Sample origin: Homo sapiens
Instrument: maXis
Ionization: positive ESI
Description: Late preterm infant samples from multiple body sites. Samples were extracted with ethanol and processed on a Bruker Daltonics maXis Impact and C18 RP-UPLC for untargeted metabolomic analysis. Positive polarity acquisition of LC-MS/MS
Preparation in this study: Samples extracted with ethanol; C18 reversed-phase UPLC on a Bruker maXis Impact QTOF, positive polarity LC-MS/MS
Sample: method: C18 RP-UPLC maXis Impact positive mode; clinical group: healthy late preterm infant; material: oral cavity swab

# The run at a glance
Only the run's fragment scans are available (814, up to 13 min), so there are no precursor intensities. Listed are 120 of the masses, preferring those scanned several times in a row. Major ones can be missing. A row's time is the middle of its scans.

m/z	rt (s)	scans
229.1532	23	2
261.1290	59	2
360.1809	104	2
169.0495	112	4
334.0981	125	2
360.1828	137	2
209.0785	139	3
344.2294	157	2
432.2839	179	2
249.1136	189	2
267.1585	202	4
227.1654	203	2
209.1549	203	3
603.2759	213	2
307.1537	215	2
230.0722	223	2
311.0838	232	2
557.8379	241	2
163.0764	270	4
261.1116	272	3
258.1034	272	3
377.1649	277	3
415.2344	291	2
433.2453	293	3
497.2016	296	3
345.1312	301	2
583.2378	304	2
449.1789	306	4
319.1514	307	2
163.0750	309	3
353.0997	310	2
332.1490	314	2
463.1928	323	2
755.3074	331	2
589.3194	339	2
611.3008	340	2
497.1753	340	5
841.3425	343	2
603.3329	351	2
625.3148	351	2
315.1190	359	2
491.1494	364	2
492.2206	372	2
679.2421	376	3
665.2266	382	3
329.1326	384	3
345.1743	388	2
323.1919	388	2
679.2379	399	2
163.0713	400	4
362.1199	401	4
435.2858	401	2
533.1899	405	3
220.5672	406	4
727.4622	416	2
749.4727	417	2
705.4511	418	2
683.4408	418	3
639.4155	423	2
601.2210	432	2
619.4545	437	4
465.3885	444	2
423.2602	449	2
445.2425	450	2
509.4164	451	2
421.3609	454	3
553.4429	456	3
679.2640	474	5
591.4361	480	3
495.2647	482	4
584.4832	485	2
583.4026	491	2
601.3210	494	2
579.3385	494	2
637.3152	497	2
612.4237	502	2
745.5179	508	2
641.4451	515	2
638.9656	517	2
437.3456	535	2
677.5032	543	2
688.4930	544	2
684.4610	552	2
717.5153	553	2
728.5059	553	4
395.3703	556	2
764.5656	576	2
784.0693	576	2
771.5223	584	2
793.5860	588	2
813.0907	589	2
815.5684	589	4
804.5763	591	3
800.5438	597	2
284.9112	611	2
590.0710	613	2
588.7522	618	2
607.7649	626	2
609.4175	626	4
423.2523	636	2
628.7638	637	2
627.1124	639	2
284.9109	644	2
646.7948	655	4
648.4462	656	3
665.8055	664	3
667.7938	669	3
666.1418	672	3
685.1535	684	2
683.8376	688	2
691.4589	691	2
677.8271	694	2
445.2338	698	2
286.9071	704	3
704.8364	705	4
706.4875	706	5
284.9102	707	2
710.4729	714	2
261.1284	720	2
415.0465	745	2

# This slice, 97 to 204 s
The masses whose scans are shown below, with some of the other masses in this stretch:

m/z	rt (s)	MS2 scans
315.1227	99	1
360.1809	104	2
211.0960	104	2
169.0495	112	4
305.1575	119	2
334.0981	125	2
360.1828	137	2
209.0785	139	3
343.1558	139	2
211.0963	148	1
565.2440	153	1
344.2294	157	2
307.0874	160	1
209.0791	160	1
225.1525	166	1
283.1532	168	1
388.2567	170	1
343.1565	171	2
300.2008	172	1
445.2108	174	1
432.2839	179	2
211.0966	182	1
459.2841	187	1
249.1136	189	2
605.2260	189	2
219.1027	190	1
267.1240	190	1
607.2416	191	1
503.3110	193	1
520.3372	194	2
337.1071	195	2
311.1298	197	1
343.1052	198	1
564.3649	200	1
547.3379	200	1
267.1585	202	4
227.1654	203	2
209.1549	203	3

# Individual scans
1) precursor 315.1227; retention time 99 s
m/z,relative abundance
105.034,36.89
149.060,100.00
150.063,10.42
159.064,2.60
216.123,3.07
Tentatively Diethylene glycol dibenzoate, O=C(OCCOCCOC(=O)c1ccccc1)c1ccccc1 (C18H18O5, [M+H]+). (p = 0.56).
Candidates for C18H18O5 [M+H]+, with the chance of each: Diethylene glycol dibenzoate, O=C(OCCOCCOC(=O)c1ccccc1)c1ccccc1, p=56% | other, p=44%
Peak assignments: 105.034 C7H5O+ | 149.060 C9H9O2+

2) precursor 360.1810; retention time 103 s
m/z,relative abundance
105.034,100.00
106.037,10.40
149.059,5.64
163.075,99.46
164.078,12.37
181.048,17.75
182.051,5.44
Tentatively Di(propylene glycol) dibenzoate, CC(COCC(C)OC(=O)c1ccccc1)OC(=O)c1ccccc1 (C20H22O5, [M+NH4]+). (p = 0.62). Likely class: Benzene and substituted derivatives.
Candidates for C20H22O5 [M+NH4]+, with the chance of each: Di(propylene glycol) dibenzoate, CC(COCC(C)OC(=O)c1ccccc1)OC(=O)c1ccccc1, p=62% | 2-(2-benzoyloxypropoxy)propyl benzoate, CC(COC(=O)c1ccccc1)OCC(C)OC(=O)c1ccccc1, p=14% | 2-(1-benzoyloxypropan-2-yloxy)propyl benzoate, CC(COC(=O)c1ccccc1)OC(C)COC(=O)c1ccccc1, p=6% | 3-(3-benzoyloxypropoxy)propyl benzoate, O=C(OCCCOCCCOC(=O)c1ccccc1)c1ccccc1, p=4% | other, p=14%
Peak assignments: 105.034 C7H5O+ | 149.059 C9H9O2+ | 163.075 C10H11O2+ | 181.048 C9H9O4+

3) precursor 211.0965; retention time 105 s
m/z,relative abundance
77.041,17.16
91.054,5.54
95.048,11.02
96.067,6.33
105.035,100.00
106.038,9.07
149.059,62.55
Likely 2-(2-Hydroxyethoxy)ethyl benzoate, O=C(OCCOCCO)c1ccccc1 (C11H14O4, [M+H]+). (p = 0.74).
Candidates for C11H14O4 [M+H]+, with the chance of each: 2-(2-Hydroxyethoxy)ethyl benzoate, O=C(OCCOCCO)c1ccccc1, p=74% | other, p=26%
Peak assignments: 91.054 C7H7+ | 95.048 C6H7O+ | 105.035 C7H5O+ benzoyl | 149.059 C9H9O2+ (*CCOC(=O)c1ccccc1)

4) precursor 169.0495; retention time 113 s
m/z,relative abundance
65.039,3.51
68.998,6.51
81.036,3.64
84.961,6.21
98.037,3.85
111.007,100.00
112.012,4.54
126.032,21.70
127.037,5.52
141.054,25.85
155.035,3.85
Tentatively 2,6-Dimethoxyquinone, COC1=CC(=O)C=C(OC)C1=O (C8H8O4, [M+H]+). (p = 0.60). Likely class: Organooxygen compounds.
Candidates for C8H8O4 [M+H]+, with the chance of each: 2,6-Dimethoxyquinone, COC1=CC(=O)C=C(OC)C1=O, p=60% | 2,5-Dimethoxy-1,4-benzoquinone, COC1=CC(=O)C(OC)=CC1=O, p=14% | 4,5-dimethoxycyclohexa-3,5-diene-1,2-dione, COC1=CC(=O)C(=O)C=C1OC, p=5% | 3,5-dimethoxycyclohexa-3,5-diene-1,2-dione, COC1=CC(=O)C(=O)C(OC)=C1, p=4% | other, p=17%
Peak assignments: 68.998 C3HO2+ | 111.007 C5H3O3+ (loss of C3H6O) | 141.054 C7H9O3+ (loss of CO)

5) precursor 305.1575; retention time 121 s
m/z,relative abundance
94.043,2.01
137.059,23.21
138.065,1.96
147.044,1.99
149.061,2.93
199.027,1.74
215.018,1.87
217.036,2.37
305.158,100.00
Likely Hexaethylene glycol, OCCOCCOCCOCCOCCOCCO (C12H26O7, [M+Na]+). This ion alone may not settle the call. (p = 0.76).
Peak assignments: 149.061 C9H9O2+ | 305.158 C12H26NaO7+ precursor

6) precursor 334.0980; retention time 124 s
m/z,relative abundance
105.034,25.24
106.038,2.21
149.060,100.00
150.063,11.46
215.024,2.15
No annotation.

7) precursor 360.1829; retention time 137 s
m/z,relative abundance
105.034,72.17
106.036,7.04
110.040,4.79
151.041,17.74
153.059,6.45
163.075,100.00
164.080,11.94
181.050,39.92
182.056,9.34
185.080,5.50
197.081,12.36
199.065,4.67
Tentatively Di(propylene glycol) dibenzoate, CC(COCC(C)OC(=O)c1ccccc1)OC(=O)c1ccccc1 (C20H22O5, [M+NH4]+). (p = 0.60). Likely class: Benzene and substituted derivatives.
Candidates for C20H22O5 [M+NH4]+, with the chance of each: Di(propylene glycol) dibenzoate, CC(COCC(C)OC(=O)c1ccccc1)OC(=O)c1ccccc1, p=60% | 2-(2-benzoyloxypropoxy)propyl benzoate, CC(COC(=O)c1ccccc1)OCC(C)OC(=O)c1ccccc1, p=14% | 2-(1-benzoyloxypropan-2-yloxy)propyl benzoate, CC(COC(=O)c1ccccc1)OC(C)COC(=O)c1ccccc1, p=6% | 3-(3-benzoyloxypropoxy)propyl benzoate, O=C(OCCCOCCCOC(=O)c1ccccc1)c1ccccc1, p=4% | other, p=16%
Peak assignments: 105.034 C7H5O+ | 151.041 C8H7O3+ | 163.075 C10H11O2+ | 181.050 C9H9O4+ | 185.080 C9H13O4+ | 197.081 C10H13O4+

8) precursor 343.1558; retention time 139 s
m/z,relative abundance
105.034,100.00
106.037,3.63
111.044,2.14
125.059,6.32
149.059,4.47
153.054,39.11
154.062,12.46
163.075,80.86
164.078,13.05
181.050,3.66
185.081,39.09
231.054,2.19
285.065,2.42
Likely Di(propylene glycol) dibenzoate, CC(COCC(C)OC(=O)c1ccccc1)OC(=O)c1ccccc1 or a close isomer (C20H22O5, [M+H]+). (p = 0.74).
Candidates for C20H22O5 [M+H]+, with the chance of each: Di(propylene glycol) dibenzoate, CC(COCC(C)OC(=O)c1ccccc1)OC(=O)c1ccccc1, p=41% | 2-(2-benzoyloxypropoxy)propyl benzoate, CC(COC(=O)c1ccccc1)OCC(C)OC(=O)c1ccccc1, p=19% | 3-(3-benzoyloxypropoxy)propyl benzoate, O=C(OCCCOCCCOC(=O)c1ccccc1)c1ccccc1, p=9% | 2-(1-benzoyloxypropan-2-yloxy)propyl benzoate, CC(COC(=O)c1ccccc1)OC(C)COC(=O)c1ccccc1, p=7% | other, p=24%
Peak assignments: 105.034 C7H5O+ | 125.059 C7H9O2+ | 149.059 C9H9O2+ | 153.054 C8H9O3+ | 163.075 C10H11O2+ | 185.081 C9H13O4+

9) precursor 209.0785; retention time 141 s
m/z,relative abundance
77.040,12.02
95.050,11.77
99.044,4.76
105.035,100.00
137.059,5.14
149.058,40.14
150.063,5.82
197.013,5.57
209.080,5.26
Tentative composition C11H13O4+. A better scan would help confirm this. (p = 0.76).
Peak assignments: 77.040 C6H5+ | 95.050 C6H7O+ | 99.044 C5H7O2+ | 105.035 C7H5O+ | 137.059 C8H9O2+ (loss of C3H4O2) | 149.058 C9H9O2+ (loss of C2H4O2) | 209.080 C11H13O4+ precursor

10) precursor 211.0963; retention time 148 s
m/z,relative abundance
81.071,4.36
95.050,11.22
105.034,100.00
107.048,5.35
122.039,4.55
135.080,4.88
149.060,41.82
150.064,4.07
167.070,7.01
Likely 2-(2-Hydroxyethoxy)ethyl benzoate, O=C(OCCOCCO)c1ccccc1 (C11H14O4, [M+H]+). (p = 0.74).
Candidates for C11H14O4 [M+H]+, with the chance of each: 2-(2-Hydroxyethoxy)ethyl benzoate, O=C(OCCOCCO)c1ccccc1, p=74% | other, p=26%
Peak assignments: 81.071 C6H9+ | 95.050 C6H7O+ | 105.034 C7H5O+ benzoyl | 107.048 C7H7O+ (*C(=O)c1ccccc1) | 135.080 C9H11O+ (loss of C2H4O3) | 149.060 C9H9O2+ (*CCOC(=O)c1ccccc1) | 167.070 C9H11O3+ (loss of C2H4O)

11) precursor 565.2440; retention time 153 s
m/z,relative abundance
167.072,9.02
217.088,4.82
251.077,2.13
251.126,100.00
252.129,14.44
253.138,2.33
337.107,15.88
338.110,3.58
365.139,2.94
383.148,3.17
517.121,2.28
Tentative composition C30H38NaO9+. (p = 0.57).
Peak assignments: 167.072 C9H11O3+ | 217.088 C13H13O3+

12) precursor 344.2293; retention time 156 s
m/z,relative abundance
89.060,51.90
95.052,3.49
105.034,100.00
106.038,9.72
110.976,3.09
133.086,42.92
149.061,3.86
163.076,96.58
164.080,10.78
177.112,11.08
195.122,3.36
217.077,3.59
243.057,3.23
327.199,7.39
Likely heptaethylene glycol, OCCOCCOCCOCCOCCOCCOCCO (C14H30O8, [M+NH4]+). (p = 0.88). Likely class: Organooxygen compounds.
Candidates for C14H30O8 [M+NH4]+, with the chance of each: heptaethylene glycol, OCCOCCOCCOCCOCCOCCOCCO, p=88% | other, p=12%
Peak assignments: 89.060 C4H9O2+ (*CCOCCO) | 105.034 C7H5O+ | 133.086 C6H13O3+ (*CCOCCOCCO) | 163.076 C10H11O2+ | 177.112 C8H17O4+ (*CCOCCOCCOCCO) | 327.199 C14H31O8+ (loss of NH3)

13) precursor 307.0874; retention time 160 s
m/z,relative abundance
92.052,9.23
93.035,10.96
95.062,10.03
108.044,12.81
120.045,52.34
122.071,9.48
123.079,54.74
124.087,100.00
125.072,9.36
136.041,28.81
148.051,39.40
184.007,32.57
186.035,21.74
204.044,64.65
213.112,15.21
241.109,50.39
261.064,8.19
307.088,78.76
Likely Cc1cc(C)nc(NS(=O)(=O)c2ccc(NC=O)cc2)n1 (C13H14N4O3S, [M+H]+). (p = 0.72). Likely class: Benzene and substituted derivatives.
Candidates for C13H14N4O3S [M+H]+, with the chance of each: Cc1cc(C)nc(NS(=O)(=O)c2ccc(NC=O)cc2)n1, p=72% | other, p=28%
Peak assignments: 92.052 C3H10NS+ | 93.035 C6H5O+ | 108.044 C6H6NO+ | 120.045 C7H6NO+ (*c1ccc(NC=O)cc1) | 122.071 C6H8N3+ (*Nc1nc(C)cc(C)n1) | 124.087 C6H10N3+ (*Nc1nc(C)cc(C)n1) | 125.072 C6H9N2O+ | 148.051 C7H6N3O+ | 184.007 C7H6NO3S+ (*S(=O)(=O)c1ccc(NC=O)cc1) | 186.035 C6H8N3O2S+ (*S(=O)(=O)Nc1nc(C)cc(C)n1) | 204.044 C6H10N3O3S+ | 213.112 C12H13N4+ (loss of CH2O3S) | 241.109 C13H13N4O+ (loss of H2O2S) | 307.088 C13H15N4O3S+ precursor

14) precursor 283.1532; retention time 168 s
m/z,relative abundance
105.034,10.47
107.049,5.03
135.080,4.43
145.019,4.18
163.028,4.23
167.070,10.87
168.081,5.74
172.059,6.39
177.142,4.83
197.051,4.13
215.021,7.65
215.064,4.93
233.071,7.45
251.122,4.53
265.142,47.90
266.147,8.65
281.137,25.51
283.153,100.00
Tentative composition C15H23O5+. A better scan would help confirm this. (p = 0.69).
Peak assignments: 105.034 C7H5O+ | 107.049 C7H7O+ | 135.080 C9H11O+ | 167.070 C9H11O3+ | 265.142 C15H21O4+ (loss of H2O) | 283.153 C15H23O5+ precursor

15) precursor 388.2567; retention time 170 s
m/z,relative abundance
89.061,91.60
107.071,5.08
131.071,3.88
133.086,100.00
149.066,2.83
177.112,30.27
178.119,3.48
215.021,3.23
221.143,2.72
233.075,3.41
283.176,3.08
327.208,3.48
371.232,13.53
Likely Octaethylene glycol, OCCOCCOCCOCCOCCOCCOCCOCCO (C16H34O9, [M+NH4]+). (p = 0.89). Likely class: Organooxygen compounds.
Candidates for C16H34O9 [M+NH4]+, with the chance of each: Octaethylene glycol, OCCOCCOCCOCCOCCOCCOCCOCCO, p=89% | other, p=11%
Peak assignments: 89.061 C4H9O2+ (*CCOCCO) | 107.071 C4H11O3+ (*OCCOCCO) | 133.086 C6H13O3+ (*CCOCCOCCO) | 177.112 C8H17O4+ (*CCOCCOCCOCCO) | 371.232 C16H35O9+ (loss of NH3)

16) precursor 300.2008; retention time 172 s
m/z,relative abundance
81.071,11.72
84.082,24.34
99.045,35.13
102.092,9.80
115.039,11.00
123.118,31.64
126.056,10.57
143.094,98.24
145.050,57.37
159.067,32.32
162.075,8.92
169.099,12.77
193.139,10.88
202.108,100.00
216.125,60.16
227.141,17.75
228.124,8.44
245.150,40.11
Small ions: 123.118 C9H15+, 84.082 C5H10N+, 81.071 C6H9+.

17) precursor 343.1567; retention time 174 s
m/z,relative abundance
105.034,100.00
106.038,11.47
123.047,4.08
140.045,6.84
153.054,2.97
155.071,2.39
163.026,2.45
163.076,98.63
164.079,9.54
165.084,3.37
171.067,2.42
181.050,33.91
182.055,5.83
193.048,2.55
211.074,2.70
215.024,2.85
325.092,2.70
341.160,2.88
Tentatively Di(propylene glycol) dibenzoate, CC(COCC(C)OC(=O)c1ccccc1)OC(=O)c1ccccc1 (C20H22O5, [M+H]+). (p = 0.59). Likely class: Benzene and substituted derivatives.
Candidates for C20H22O5 [M+H]+, with the chance of each: Di(propylene glycol) dibenzoate, CC(COCC(C)OC(=O)c1ccccc1)OC(=O)c1ccccc1, p=59% | 2-(2-benzoyloxypropoxy)propyl benzoate, CC(COC(=O)c1ccccc1)OCC(C)OC(=O)c1ccccc1, p=11% | 3-(3-benzoyloxypropoxy)propyl benzoate, O=C(OCCCOCCCOC(=O)c1ccccc1)c1ccccc1, p=10% | 2-(1-benzoyloxypropan-2-yloxy)propyl benzoate, CC(COC(=O)c1ccccc1)OC(C)COC(=O)c1ccccc1, p=9% | other, p=11%
Peak assignments: 105.034 C7H5O+ | 163.076 C10H11O2+ | 181.050 C9H9O4+

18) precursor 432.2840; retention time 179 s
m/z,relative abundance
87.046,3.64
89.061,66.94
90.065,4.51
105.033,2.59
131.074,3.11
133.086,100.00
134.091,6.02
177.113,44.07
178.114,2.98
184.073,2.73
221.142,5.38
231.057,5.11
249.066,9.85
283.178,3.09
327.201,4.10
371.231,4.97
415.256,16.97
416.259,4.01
Likely Nonaethylene glycol, OCCOCCOCCOCCOCCOCCOCCOCCOCCO (C18H38O10, [M+NH4]+). (p = 0.86). Likely class: Organooxygen compounds.
Candidates for C18H38O10 [M+NH4]+, with the chance of each: Nonaethylene glycol, OCCOCCOCCOCCOCCOCCOCCOCCOCCO, p=86% | other, p=14%
Peak assignments: 89.061 C4H9O2+ (*CCOCCO) | 133.086 C6H13O3+ (*CCOCCOCCO) | 177.113 C8H17O4+ (*CCOCCOCCOCCO) | 327.201 C14H31O8+ (*OCCOCCOCCOCCOCCOCCOCCO) | 371.231 C16H35O9+ (*OCCOCCOCCOCCOCCOCCOCCOCCO) | 415.256 C18H39O10+ (loss of NH3)

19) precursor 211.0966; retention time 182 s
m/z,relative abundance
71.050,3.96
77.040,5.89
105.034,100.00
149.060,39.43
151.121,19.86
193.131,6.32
Likely 2-(2-Hydroxyethoxy)ethyl benzoate, O=C(OCCOCCO)c1ccccc1 (C11H14O4, [M+H]+). (p = 0.79). Likely class: Benzene and substituted derivatives.
Candidates for C11H14O4 [M+H]+, with the chance of each: 2-(2-Hydroxyethoxy)ethyl benzoate, O=C(OCCOCCO)c1ccccc1, p=79% | other, p=21%
Peak assignments: 77.040 C6H5+ phenyl | 105.034 C7H5O+ benzoyl | 149.060 C9H9O2+ (*CCOC(=O)c1ccccc1)

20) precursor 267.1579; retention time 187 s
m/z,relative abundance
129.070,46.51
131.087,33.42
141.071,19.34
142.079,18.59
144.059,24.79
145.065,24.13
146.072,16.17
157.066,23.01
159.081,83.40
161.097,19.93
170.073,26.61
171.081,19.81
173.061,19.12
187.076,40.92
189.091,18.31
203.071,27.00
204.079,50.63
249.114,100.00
Tentative composition C15H23O4+. A better scan would help confirm this.

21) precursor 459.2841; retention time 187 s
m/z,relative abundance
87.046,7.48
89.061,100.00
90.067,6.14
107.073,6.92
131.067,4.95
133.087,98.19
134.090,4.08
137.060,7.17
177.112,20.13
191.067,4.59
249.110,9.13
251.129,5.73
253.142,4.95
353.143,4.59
Likely decaethylene glycol, OCCOCCOCCOCCOCCOCCOCCOCCOCCOCCO (C20H42O11, [M+H]+). (p = 0.86). Likely class: Organooxygen compounds.
Candidates for C20H42O11 [M+H]+, with the chance of each: decaethylene glycol, OCCOCCOCCOCCOCCOCCOCCOCCOCCOCCO, p=86% | other, p=14%
Peak assignments: 87.046 C4H7O2+ | 89.061 C4H9O2+ (*CCOCCO) | 133.087 C6H13O3+ (*CCOCCOCCO) | 137.060 C8H9O2+ | 177.112 C8H17O4+ (*CCOCCOCCOCCO) | 249.110 C14H17O4+ | 251.129 C14H19O4+

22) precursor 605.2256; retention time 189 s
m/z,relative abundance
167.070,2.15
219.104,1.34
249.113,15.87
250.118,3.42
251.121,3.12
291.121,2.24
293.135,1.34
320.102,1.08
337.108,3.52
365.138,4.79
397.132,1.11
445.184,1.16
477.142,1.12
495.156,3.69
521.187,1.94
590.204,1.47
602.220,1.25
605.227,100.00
Ion C28H38NaO13+, likely [M+Na]+ of C28H38O13; structure open. A better scan would help confirm this. (p = 0.85).
Peak assignments: 219.104 C13H15O3+ | 249.113 C14H17O4+ | 365.138 C20H22NaO5+ | 495.156 C23H27O12+ | 605.227 C28H38NaO13+ precursor

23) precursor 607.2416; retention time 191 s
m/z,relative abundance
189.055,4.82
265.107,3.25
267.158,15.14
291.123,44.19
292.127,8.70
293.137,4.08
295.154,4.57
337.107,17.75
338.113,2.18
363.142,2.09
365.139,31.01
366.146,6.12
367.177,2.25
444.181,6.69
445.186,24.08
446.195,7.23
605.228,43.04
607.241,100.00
Mass differences fit C6H10O5 to 445.186. Formula candidates: C30H39O13+ 0.27.

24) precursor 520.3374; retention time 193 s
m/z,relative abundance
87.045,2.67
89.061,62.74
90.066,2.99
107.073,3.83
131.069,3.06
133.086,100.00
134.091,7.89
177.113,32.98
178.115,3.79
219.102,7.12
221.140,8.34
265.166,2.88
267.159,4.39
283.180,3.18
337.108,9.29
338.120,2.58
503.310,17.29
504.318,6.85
Likely undecaethylene glycol, OCCOCCOCCOCCOCCOCCOCCOCCOCCOCCOCCO (C22H46O12, [M+NH4]+). (p = 0.84).
Candidates for C22H46O12 [M+NH4]+, with the chance of each: undecaethylene glycol, OCCOCCOCCOCCOCCOCCOCCOCCOCCOCCOCCO, p=84% | other, p=16%
Peak assignments: 89.061 C4H9O2+ (*CCOCCO) | 133.086 C6H13O3+ (*CCOCCOCCO) | 177.113 C8H17O4+ (*CCOCCOCCOCCO) | 219.102 C13H15O3+ | 221.140 C10H21O5+ (*CCOCCOCCOCCOCCO) | 267.159 C15H23O4+ | 503.310 C22H47O12+ (loss of NH3)

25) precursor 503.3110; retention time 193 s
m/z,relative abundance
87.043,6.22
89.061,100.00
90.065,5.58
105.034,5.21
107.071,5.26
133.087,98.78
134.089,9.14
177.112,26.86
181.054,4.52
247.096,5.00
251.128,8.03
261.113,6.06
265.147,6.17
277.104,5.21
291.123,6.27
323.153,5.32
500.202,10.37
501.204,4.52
Comes out with scan 24, and together they fit one molecule, C22H46O12, as [M+NH4]+ there and [M+H]+ here. [M+H]+, C22H46O12, OCCOCCOCCOCCOCCOCCOCCOCCOCCOCCOCCO, undecaethylene glycol [level 2]. Class: Organic oxygen compounds > Organooxygen compounds.
Peak assignments: 87.043 C4H7O2+ | 89.061 C4H9O2+ (*CCOCCO) | 107.071 C4H11O3+ (*OCCOCCO) | 133.087 C6H13O3+ (*CCOCCOCCO) | 177.112 C8H17O4+ (*CCOCCOCCOCCO)

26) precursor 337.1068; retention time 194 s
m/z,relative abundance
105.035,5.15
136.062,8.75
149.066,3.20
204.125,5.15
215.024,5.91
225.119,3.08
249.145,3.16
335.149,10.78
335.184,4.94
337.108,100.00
Tentative composition C18H18NaO5+. A better scan would help confirm this.

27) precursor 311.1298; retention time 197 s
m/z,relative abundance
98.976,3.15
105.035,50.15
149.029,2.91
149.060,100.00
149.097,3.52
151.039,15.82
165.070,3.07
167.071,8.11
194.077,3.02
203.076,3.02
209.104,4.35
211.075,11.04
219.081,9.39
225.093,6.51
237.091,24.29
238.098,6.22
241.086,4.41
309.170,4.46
Tentative composition C19H19O4+. A better scan would help confirm this. (p = 0.85).
Peak assignments: 105.035 C7H5O+ | 149.060 C9H9O2+ | 151.039 C8H7O3+ | 167.071 C9H11O3+ | 211.075 C14H11O2+ | 219.081 C16H11O+ (loss of C3H8O3) | 225.093 C15H13O2+ (loss of C4H6O2) | 237.091 C16H13O2+ (loss of C3H6O2) | 241.086 C15H13O3+ (loss of C4H6O)

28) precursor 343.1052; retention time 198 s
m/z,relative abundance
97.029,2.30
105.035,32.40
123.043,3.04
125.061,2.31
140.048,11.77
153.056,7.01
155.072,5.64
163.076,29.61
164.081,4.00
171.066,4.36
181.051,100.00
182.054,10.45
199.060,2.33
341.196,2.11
[M+H-H2O]+ of C15H20O10; a weak lead is COc1cc(C(=O)OCC2OC(O)C(O)C(O)C2O)cc(OC)c1O or something close to it. (p = 0.51).
Candidates for C15H20O10 [M+H-H2O]+, with the chance of each: COc1cc(C(=O)OCC2OC(O)C(O)C(O)C2O)cc(OC)c1O, p=30% | Benzoic acid + 1O, 2MeO, O-Hex, COc1cc(C(=O)OC2OC(CO)C(O)C(O)C2O)cc(OC)c1O, p=8% | COc1cc(C(=O)OC2C(O)OC(CO)C(O)C2O)cc(OC)c1O, p=5% | COc1cc(C(=O)OC2C(O)C(O)OC(CO)C2O)cc(OC)c1O (in silico), p=4% | other, p=53%
Peak assignments: 105.035 C7H5O+ | 153.056 C8H9O3+ | 155.072 C8H11O3+ | 163.076 C10H11O2+ | 171.066 C8H11O4+ | 181.051 C9H9O4+

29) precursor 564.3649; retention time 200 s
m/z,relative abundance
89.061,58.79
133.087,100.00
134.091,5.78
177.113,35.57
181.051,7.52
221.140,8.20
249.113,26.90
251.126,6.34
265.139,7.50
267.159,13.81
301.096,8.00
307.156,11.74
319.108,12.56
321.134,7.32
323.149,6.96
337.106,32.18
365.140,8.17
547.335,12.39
[M+NH4]+ of C24H50O13; a weak lead is dodecaethylene glycol, OCCOCCOCCOCCOCCOCCOCCOCCOCCOCCOCCOCCO or something close to it. A better scan would help confirm this. (p = 0.61).
Candidates for C24H50O13 [M+NH4]+, with the chance of each: dodecaethylene glycol, OCCOCCOCCOCCOCCOCCOCCOCCOCCOCCOCCOCCO, p=42% | other, p=58%
Peak assignments: 89.061 C4H9O2+ | 133.087 C6H13O3+ | 177.113 C8H17O4+ | 181.051 C9H9O4+ | 221.140 C10H21O5+ | 249.113 C14H17O4+ | 251.126 C14H19O4+ | 267.159 C15H23O4+ | 307.156 C17H23O5+ | 547.335 C24H51O13+ (loss of NH3)

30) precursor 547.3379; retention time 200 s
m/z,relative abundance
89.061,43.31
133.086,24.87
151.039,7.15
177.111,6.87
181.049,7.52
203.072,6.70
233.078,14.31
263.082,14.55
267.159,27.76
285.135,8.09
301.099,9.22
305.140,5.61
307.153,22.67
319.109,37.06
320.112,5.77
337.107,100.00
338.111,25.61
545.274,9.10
Appears at about the same time as scan 29, and together they fit one molecule, C24H50O13, as [M+NH4]+ there and [M+H]+ here. So this ion is probably C24H51O13+.

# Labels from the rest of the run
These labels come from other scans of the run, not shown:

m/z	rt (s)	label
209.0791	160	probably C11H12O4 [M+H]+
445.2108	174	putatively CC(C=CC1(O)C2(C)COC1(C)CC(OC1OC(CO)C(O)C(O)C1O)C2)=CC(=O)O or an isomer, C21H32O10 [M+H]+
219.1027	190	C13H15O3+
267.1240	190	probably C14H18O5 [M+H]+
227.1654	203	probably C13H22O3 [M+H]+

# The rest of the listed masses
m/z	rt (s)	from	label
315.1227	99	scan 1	tentatively Diethylene glycol dibenzoate, C18H18O5 [M+H]+, usually a lab contaminant
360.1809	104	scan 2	tentatively Di(propylene glycol) dibenzoate, C20H22O5 [M+NH4]+, usually a lab contaminant
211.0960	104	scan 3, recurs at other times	likely 2-(2-Hydroxyethoxy)ethyl benzoate, C11H14O4 [M+H]+, usually a lab contaminant (perhaps background, or a peak's tail)
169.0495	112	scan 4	tentatively 2,6-Dimethoxyquinone, C8H8O4 [M+H]+
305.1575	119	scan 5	likely Hexaethylene glycol, C12H26O7 [M+Na]+, usually a lab contaminant
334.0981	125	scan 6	unknown
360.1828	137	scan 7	tentatively Di(propylene glycol) dibenzoate, C20H22O5 [M+NH4]+, usually a lab contaminant
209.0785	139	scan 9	tentatively C11H13O4+
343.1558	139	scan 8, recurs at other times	likely Di(propylene glycol) dibenzoate or an isomer, C20H22O5 [M+H]+, usually a lab contaminant (perhaps background, or a peak's tail)
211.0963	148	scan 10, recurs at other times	likely 2-(2-Hydroxyethoxy)ethyl benzoate, C11H14O4 [M+H]+, usually a lab contaminant (perhaps background, or a peak's tail)
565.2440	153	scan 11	tentatively C30H38NaO9+
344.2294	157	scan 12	likely heptaethylene glycol, C14H30O8 [M+NH4]+, usually a lab contaminant
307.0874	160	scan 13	likely Cc1cc(C)nc(NS(=O)(=O)c2ccc(NC=O)cc2)n1, C13H14N4O3S [M+H]+
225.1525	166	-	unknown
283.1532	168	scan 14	tentatively C15H23O5+
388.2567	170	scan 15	likely Octaethylene glycol, C16H34O9 [M+NH4]+, usually a lab contaminant
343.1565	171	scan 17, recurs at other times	tentatively Di(propylene glycol) dibenzoate, C20H22O5 [M+H]+, usually a lab contaminant (perhaps background, or a peak's tail)
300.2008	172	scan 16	unknown
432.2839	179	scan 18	likely Nonaethylene glycol, C18H38O10 [M+NH4]+, usually a lab contaminant
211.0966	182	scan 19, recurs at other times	likely 2-(2-Hydroxyethoxy)ethyl benzoate, C11H14O4 [M+H]+, usually a lab contaminant (perhaps background, or a peak's tail)
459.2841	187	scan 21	likely decaethylene glycol, C20H42O11 [M+H]+, usually a lab contaminant
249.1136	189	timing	probably [M+H-H2O]+ of the molecule that gives 267.1240 (C14H18O5)
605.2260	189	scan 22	probably C28H38O13 [M+Na]+
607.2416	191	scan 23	unknown
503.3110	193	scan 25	putatively undecaethylene glycol, C22H46O12 [M+H]+, usually a lab contaminant
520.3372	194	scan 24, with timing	probably [M+NH4]+ of the molecule that gives 503.3110 (putatively undecaethylene glycol), usually a lab contaminant
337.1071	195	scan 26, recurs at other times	tentatively C18H18NaO5+ (perhaps background, or a peak's tail)
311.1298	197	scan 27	tentatively C19H19O4+
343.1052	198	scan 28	tentatively COc1cc(C(=O)OCC2OC(O)C(O)C(O)C2O)cc(OC)c1O or an isomer, C15H20O10 [M+H-H2O]+
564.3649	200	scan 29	tentatively dodecaethylene glycol or an isomer, C24H50O13 [M+NH4]+, usually a lab contaminant
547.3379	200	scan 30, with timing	probably [M+H]+ of the molecule that gives 564.3649 (tentatively dodecaethylene glycol or an isomer), usually a lab contaminant
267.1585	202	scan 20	tentatively C15H23O4+
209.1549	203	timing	probably [M+H-H2O]+ of the molecule that gives 227.1654 (C13H22O3)

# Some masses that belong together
- At 190 s, 2 masses probably come from one molecule, C14H18O5: 267.1240 [M+H]+ and 249.1136 [M+H-H2O]+.
- At 193 s, 2 masses probably come from one molecule, putatively undecaethylene glycol (C22H46O12), usually a lab contaminant: 503.3110 [M+H]+ and 520.3372 [M+NH4]+.
- At 200 s, 2 masses probably come from one molecule, tentatively dodecaethylene glycol or an isomer (C24H50O13), usually a lab contaminant: 564.3649 [M+NH4]+ and 547.3379 [M+H]+.
- At 203 s, 2 masses probably come from one molecule, C13H22O3: 227.1654 [M+H]+ and 209.1549 [M+H-H2O]+.